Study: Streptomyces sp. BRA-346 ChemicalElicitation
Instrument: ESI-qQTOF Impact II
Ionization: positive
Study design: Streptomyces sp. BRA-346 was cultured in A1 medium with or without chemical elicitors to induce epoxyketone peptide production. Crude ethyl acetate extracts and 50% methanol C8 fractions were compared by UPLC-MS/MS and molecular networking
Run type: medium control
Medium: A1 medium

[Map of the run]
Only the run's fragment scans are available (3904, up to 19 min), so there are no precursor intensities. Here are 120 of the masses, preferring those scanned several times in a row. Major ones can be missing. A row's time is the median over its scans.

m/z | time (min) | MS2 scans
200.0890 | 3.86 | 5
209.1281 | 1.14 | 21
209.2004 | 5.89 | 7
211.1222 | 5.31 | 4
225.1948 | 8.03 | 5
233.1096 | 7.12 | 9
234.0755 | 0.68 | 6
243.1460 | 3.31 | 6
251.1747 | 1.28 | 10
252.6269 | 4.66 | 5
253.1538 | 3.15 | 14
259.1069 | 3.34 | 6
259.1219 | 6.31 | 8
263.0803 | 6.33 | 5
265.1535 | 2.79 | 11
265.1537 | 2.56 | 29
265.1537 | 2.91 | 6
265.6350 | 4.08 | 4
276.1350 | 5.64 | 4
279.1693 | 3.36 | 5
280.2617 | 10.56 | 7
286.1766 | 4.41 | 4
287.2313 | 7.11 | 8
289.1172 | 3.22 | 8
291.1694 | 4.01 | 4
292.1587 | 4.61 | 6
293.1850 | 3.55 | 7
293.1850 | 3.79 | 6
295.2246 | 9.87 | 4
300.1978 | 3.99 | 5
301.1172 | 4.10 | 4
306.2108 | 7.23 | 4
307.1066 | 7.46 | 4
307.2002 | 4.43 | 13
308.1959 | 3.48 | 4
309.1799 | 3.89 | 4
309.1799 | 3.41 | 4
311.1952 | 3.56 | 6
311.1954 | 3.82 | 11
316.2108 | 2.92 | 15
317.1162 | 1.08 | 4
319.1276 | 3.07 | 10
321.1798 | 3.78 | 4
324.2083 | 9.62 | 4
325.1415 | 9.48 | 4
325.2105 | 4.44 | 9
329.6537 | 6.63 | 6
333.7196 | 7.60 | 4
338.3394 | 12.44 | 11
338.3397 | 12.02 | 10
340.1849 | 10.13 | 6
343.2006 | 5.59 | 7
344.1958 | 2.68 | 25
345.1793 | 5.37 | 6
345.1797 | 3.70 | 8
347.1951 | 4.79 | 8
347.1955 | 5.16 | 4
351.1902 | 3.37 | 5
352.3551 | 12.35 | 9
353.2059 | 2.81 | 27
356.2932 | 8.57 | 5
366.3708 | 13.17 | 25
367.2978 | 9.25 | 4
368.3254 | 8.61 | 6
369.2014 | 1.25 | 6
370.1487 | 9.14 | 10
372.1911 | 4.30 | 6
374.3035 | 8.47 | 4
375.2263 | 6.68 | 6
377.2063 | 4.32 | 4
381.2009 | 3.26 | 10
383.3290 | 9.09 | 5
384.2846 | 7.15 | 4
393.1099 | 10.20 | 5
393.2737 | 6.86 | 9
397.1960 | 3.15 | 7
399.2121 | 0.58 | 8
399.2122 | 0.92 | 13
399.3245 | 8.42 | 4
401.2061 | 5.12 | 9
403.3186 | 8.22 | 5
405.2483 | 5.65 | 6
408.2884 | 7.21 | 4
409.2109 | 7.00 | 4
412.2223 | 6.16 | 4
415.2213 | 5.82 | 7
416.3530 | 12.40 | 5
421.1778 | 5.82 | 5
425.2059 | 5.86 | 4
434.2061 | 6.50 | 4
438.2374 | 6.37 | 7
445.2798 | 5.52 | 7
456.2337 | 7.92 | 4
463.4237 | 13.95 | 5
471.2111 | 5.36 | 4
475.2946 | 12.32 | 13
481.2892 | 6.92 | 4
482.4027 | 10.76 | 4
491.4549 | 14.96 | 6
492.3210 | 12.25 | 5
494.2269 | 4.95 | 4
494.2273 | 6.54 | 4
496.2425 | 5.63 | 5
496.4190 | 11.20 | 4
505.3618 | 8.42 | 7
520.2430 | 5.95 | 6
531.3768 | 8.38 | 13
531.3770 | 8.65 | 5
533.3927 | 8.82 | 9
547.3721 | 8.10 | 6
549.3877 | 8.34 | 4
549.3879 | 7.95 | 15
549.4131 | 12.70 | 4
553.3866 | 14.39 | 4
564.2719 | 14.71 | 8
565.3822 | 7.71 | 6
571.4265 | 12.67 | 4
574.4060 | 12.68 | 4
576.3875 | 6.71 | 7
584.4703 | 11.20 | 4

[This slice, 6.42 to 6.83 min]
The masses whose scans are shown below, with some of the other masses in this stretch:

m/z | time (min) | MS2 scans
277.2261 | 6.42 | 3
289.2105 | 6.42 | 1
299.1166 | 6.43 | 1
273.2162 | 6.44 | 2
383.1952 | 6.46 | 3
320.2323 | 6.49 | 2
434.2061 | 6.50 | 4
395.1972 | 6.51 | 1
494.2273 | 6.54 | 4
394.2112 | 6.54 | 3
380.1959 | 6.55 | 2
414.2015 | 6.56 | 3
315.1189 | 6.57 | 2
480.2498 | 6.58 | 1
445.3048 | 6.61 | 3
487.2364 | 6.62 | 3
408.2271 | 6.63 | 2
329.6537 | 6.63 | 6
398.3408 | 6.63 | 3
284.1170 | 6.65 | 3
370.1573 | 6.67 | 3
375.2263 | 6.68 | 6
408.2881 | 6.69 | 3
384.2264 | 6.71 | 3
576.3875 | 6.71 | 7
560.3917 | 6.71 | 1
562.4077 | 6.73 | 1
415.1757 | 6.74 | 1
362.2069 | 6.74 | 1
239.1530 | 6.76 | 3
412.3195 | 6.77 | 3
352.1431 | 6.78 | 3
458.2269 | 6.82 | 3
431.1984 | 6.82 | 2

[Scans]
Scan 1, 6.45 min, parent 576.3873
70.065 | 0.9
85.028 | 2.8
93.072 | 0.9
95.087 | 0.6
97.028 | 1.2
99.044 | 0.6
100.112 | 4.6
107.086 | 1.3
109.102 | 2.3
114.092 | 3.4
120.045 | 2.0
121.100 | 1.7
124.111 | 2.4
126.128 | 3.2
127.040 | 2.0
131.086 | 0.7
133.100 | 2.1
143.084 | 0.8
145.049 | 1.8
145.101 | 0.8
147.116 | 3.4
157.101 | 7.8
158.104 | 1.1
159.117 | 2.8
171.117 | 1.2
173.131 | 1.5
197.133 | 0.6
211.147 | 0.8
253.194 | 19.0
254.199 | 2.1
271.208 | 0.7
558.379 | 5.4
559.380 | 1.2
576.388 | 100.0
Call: Tentative composition C33H54NO7+.
Chance of each structure for C33H53NO7 [M+H]+:
  0.50 3beta-{O-glucopyranosyloxy}-22alphaN-spirosol-5-ene, CC1CCC2(NC1)OC1CC3C4CC=C5CC(OC6OC(CO)C(O)C(O)C6O)CCC5(C)C4CCC3(C)C1C2C
  0.50 none of these
Peak formulas, by exact mass:
  70.065 C4H8N+
  85.028 C4H5O2+
  97.028 C5H5O2+
  100.112 C6H14N+
  107.086 C8H11+
  109.102 C8H13+
  121.100 C9H13+
  124.111 C8H14N+
  126.128 C8H16N+
  133.100 C10H13+
  143.084 C11H11+
  145.049 C6H9O4+
  145.101 C11H13+
  147.116 C11H15+
  157.101 C12H13+
  159.117 C12H15+
  171.117 C13H15+
  173.131 C13H17+
  211.147 C16H19+
  253.194 C19H25+
  558.379 C33H52NO6+ (H2O lost)
  576.388 C33H54NO7+ precursor

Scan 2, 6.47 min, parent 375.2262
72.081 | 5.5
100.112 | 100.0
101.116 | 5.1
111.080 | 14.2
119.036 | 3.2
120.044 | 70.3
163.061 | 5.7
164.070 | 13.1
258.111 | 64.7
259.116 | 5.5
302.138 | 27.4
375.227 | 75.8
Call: Low-mass fragments fit 100.112 C6H14N+, 72.081 C4H10N+. Ranked ion formulas (unconfirmed): C21H31N2O4+, score 0.40.

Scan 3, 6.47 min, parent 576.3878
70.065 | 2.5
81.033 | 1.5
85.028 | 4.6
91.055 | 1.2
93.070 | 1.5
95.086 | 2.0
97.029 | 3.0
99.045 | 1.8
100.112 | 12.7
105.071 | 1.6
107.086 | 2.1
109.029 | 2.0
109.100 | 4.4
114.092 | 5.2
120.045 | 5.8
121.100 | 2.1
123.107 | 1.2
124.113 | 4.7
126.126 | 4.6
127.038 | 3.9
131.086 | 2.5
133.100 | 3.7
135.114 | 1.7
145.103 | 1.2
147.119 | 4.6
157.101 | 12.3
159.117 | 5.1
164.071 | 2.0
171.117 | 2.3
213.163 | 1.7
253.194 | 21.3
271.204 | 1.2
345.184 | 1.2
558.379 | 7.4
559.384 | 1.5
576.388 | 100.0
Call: The ion is C33H54NO7+. Likely class: Steroids and steroid derivatives.
Peak formulas, by exact mass:
  70.065 C4H8N+
  81.033 C5H5O+
  85.028 C4H5O2+
  91.055 C7H7+
  93.070 C7H9+
  95.086 C7H11+
  97.029 C5H5O2+
  100.112 C6H14N+
  107.086 C8H11+
  109.100 C8H13+
  114.092 C6H12NO+
  121.100 C9H13+
  126.126 C8H16N+
  127.038 C6H7O3+
  131.086 C10H11+
  133.100 C10H13+
  157.101 C12H13+
  171.117 C13H15+
  213.163 C16H21+
  253.194 C19H25+
  271.204 C19H27O+
  558.379 C33H52NO6+ (H2O lost)
  576.388 C33H54NO7+ precursor

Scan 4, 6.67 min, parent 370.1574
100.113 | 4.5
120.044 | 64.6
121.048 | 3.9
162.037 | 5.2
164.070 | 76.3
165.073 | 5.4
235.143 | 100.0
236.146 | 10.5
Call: Ranked ion formulas (unconfirmed): C20H24N3O2S+, score 0.21.

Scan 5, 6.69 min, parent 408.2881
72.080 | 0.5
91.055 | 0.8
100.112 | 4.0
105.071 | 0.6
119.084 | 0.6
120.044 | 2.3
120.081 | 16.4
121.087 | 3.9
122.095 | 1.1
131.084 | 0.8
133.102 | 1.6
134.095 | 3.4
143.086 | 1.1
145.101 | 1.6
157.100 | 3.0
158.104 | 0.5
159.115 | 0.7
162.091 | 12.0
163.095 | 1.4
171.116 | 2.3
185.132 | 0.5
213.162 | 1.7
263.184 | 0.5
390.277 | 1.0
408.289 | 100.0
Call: Tentative composition C27H38NO2+.
Chance of each structure for C27H37NO2 [M+H]+:
  0.11 Cc1ccc(C(C)C2C(=O)CC3C4CC=C5CC(O)CCC5(C)C4CCC32C)nc1 (in silico)
  0.89 none of these
Peak formulas, by exact mass:
  91.055 C7H7+
  100.112 C6H14N+
  120.081 C8H10N+
  122.095 C8H12N+
  131.084 C10H11+
  134.095 C9H12N+
  143.086 C11H11+
  145.101 C11H13+
  157.100 C12H13+
  159.115 C12H15+
  162.091 C10H12NO+
  171.116 C13H15+
  213.162 C16H21+
  390.277 C27H36NO+ (H2O lost)
  408.289 C27H38NO2+ precursor

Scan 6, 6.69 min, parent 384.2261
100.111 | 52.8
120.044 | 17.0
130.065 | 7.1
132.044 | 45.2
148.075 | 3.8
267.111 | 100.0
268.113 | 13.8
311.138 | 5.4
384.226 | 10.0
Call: Likely formula C22H29N3O3 ([M+H]+, ion C22H30N3O3+).
Peak formulas, by exact mass:
  100.111 C6H14N+
  130.065 C9H8N+
  132.044 C8H6NO+
  267.111 C16H15N2O2+
  311.138 C18H19N2O3+ (C4H11N lost)
  384.226 C22H30N3O3+ precursor

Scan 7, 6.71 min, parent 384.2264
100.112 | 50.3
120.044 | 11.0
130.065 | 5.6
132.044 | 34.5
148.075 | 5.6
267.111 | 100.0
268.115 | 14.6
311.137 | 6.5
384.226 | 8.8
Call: Likely formula C22H29N3O3 ([M+H]+, ion C22H30N3O3+).
Peak formulas, by exact mass:
  100.112 C6H14N+
  130.065 C9H8N+
  132.044 C8H6NO+
  148.075 C9H10NO+
  267.111 C16H15N2O2+
  311.137 C18H19N2O3+ (C4H11N lost)
  384.226 C22H30N3O3+ precursor

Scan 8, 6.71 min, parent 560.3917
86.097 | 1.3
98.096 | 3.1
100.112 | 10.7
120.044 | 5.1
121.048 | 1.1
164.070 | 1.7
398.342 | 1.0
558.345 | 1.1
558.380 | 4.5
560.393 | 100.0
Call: Ranked ion formulas (unconfirmed): C33H54NO6+, score 0.63. Under C33H54NO6+: assigned product ions: 398.342 C27H44NO+, 164.070 C9H10NO2+, 100.112 C6H14N+, 98.096 C6H12N+, 86.097 C5H12N+.

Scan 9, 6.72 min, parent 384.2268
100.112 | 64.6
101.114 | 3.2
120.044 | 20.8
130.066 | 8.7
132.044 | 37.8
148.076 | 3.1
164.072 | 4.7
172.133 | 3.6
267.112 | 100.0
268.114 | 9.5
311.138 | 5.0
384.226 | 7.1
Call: Likely formula C22H29N3O3 ([M+H]+, ion C22H30N3O3+).
Peak formulas, by exact mass:
  100.112 C6H14N+
  132.044 C8H6NO+
  267.112 C16H15N2O2+
  311.138 C18H19N2O3+ (C4H11N lost)
  384.226 C22H30N3O3+ precursor

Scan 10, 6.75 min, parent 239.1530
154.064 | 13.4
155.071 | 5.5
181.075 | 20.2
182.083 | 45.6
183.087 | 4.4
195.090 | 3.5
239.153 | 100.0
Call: The ion is C16H19N2+.
Peak formulas, by exact mass:
  154.064 C11H8N+ (C5H11N lost)
  181.075 C12H9N2+ (C4H10 lost)
  195.090 C13H11N2+ (C3H8 lost)
  239.153 C16H19N2+ precursor

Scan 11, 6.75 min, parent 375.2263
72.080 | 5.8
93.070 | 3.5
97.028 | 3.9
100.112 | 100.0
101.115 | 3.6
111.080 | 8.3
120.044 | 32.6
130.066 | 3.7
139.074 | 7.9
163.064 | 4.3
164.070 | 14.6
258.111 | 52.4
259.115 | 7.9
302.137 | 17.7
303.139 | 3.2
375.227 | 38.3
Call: Low-mass fragments fit 111.080 C7H11O+, 100.112 C6H14N+, 72.080 C4H10N+. Ranked ion formulas (unconfirmed): C21H31N2O4+, score 0.37.

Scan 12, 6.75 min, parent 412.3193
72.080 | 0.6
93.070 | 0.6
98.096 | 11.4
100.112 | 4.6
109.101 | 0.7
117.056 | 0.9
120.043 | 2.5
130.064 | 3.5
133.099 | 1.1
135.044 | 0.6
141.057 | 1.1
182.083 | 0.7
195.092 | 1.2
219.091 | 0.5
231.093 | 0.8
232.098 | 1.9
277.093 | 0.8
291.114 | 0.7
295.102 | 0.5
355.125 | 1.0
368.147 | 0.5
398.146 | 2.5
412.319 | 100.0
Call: The ion is C27H42NO2+.
Peak formulas, by exact mass:
  72.080 C4H10N+
  93.070 C7H9+
  98.096 C6H12N+
  100.112 C6H14N+
  109.101 C8H13+
  130.064 C9H8N+
  135.044 C8H7O2+
  412.319 C27H42NO2+ precursor

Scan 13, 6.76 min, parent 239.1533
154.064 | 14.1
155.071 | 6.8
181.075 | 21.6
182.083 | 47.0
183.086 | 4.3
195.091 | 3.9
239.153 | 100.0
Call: The ion is C16H19N2+.
Peak formulas, by exact mass:
  154.064 C11H8N+ (C5H11N lost)
  181.075 C12H9N2+ (C4H10 lost)
  195.091 C13H11N2+ (C3H8 lost)
  239.153 C16H19N2+ precursor

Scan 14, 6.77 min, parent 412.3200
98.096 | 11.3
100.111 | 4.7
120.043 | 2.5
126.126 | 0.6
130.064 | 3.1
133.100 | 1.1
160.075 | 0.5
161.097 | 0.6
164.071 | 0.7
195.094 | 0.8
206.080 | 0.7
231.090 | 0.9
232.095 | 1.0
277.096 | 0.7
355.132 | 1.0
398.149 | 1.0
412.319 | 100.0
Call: The ion is C27H42NO2+.
Peak formulas, by exact mass:
  98.096 C6H12N+
  100.111 C6H14N+
  126.126 C8H16N+
  130.064 C9H8N+
  133.100 C10H13+
  160.075 C10H10NO+
  412.319 C27H42NO2+ precursor

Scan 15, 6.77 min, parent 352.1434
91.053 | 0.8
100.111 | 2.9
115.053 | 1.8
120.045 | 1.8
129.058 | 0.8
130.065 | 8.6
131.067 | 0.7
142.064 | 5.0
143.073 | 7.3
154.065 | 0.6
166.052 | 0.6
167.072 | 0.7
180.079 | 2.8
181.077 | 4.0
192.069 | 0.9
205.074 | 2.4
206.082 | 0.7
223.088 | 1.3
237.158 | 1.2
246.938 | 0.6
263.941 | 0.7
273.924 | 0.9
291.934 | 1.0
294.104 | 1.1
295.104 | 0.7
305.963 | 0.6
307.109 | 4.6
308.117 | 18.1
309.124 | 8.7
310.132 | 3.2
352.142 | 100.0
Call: Tentative composition C23H18N3O+.
Peak formulas, by exact mass:
  91.053 C7H7+
  115.053 C9H7+
  130.065 C9H8N+
  142.064 C10H8N+
  180.079 C13H10N+
  205.074 C14H9N2+
  308.117 C21H14N3+ (C2H4O lost)
  310.132 C21H16N3+ (C2H2O lost)
  352.142 C23H18N3O+ precursor

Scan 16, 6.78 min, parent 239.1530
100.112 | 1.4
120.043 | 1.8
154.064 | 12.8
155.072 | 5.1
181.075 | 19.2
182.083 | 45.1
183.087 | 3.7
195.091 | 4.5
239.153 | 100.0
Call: The ion is C16H19N2+.
Peak formulas, by exact mass:
  154.064 C11H8N+ (C5H11N lost)
  181.075 C12H9N2+ (C4H10 lost)
  195.091 C13H11N2+ (C3H8 lost)
  239.153 C16H19N2+ precursor

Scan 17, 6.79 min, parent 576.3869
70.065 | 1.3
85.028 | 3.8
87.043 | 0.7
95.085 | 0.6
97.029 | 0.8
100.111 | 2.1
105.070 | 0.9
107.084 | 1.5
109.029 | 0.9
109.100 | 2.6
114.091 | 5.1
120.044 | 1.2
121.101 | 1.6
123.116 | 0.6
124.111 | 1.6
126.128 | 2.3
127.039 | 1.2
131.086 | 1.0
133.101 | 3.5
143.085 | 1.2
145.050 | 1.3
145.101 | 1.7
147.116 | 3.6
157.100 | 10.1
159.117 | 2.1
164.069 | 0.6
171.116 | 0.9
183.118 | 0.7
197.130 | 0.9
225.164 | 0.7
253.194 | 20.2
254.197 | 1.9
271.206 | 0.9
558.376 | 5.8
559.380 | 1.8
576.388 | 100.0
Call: Tentative composition C33H54NO7+.
Peak formulas, by exact mass:
  70.065 C4H8N+
  85.028 C4H5O2+
  97.029 C5H5O2+
  100.111 C6H14N+
  105.070 C8H9+
  107.084 C8H11+
  109.029 C6H5O2+
  109.100 C8H13+
  114.091 C6H12NO+
  121.101 C9H13+
  124.111 C8H14N+
  126.128 C8H16N+
  127.039 C6H7O3+
  131.086 C10H11+
  133.101 C10H13+
  143.085 C11H11+
  145.050 C6H9O4+
  145.101 C11H13+
  147.116 C11H15+
  157.100 C12H13+
  171.116 C13H15+
  197.130 C15H17+
  253.194 C19H25+
  271.206 C19H27O+
  558.376 C33H52NO6+ (H2O lost)
  576.388 C33H54NO7+ precursor

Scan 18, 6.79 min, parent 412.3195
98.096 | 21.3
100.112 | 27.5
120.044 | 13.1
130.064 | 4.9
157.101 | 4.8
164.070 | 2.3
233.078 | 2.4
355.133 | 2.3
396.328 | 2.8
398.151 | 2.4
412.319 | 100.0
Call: The ion is C27H42NO2+.
Peak formulas, by exact mass:
  98.096 C6H12N+
  100.112 C6H14N+
  130.064 C9H8N+
  157.101 C12H13+
  164.070 C9H10NO2+
  412.319 C27H42NO2+ precursor

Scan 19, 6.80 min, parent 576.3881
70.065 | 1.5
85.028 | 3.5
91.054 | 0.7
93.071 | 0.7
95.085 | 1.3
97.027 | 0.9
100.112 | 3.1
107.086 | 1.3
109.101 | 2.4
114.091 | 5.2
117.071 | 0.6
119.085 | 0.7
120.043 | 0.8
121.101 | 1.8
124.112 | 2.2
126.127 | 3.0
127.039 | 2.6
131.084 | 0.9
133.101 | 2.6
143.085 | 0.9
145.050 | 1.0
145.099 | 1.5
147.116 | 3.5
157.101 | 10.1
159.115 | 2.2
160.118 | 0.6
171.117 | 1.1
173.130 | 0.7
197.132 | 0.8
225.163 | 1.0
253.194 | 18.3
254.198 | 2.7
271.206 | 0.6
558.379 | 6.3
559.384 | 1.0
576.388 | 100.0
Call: Tentative composition C33H54NO7+.
Chance of each structure for C33H53NO7 [M+H]+:
  0.50 3beta-{O-glucopyranosyloxy}-22alphaN-spirosol-5-ene, CC1CCC2(NC1)OC1CC3C4CC=C5CC(OC6OC(CO)C(O)C(O)C6O)CCC5(C)C4CCC3(C)C1C2C
  0.50 none of these
Peak formulas, by exact mass:
  70.065 C4H8N+
  85.028 C4H5O2+
  95.085 C7H11+
  97.027 C5H5O2+
  100.112 C6H14N+
  107.086 C8H11+
  109.101 C8H13+
  114.091 C6H12NO+
  121.101 C9H13+
  124.112 C8H14N+
  126.127 C8H16N+
  127.039 C6H7O3+
  131.084 C10H11+
  133.101 C10H13+
  143.085 C11H11+
  145.099 C11H13+
  147.116 C11H15+
  157.101 C12H13+
  159.115 C12H15+
  171.117 C13H15+
  197.132 C15H17+
  225.163 C17H21+
  253.194 C19H25+
  558.379 C33H52NO6+ (H2O lost)
  576.388 C33H54NO7+ precursor

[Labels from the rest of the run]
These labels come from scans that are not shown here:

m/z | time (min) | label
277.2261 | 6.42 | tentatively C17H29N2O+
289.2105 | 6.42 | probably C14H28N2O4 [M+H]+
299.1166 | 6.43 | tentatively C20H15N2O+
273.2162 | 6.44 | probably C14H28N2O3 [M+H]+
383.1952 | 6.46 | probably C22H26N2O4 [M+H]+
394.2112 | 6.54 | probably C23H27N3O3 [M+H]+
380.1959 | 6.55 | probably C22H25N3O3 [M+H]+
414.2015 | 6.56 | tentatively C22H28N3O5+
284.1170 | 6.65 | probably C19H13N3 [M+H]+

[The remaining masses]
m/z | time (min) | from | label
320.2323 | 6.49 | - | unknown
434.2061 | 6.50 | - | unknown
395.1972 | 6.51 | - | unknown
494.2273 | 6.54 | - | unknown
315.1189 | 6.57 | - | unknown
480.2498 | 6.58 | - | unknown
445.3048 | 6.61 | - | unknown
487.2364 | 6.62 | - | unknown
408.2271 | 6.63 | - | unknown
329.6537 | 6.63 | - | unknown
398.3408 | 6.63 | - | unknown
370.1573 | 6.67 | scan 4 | unknown
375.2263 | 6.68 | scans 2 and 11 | unknown
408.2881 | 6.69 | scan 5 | tentatively C27H38NO2+
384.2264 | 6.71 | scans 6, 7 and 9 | probably C22H29N3O3 [M+H]+
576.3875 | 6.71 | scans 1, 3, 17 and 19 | tentatively C33H54NO7+
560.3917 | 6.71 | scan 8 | unknown
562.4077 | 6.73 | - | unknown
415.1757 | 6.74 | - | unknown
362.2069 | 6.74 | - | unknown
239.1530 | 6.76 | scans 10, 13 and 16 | C16H19N2+
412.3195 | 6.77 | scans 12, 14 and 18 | C27H42NO2+
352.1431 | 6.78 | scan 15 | tentatively C23H18N3O+
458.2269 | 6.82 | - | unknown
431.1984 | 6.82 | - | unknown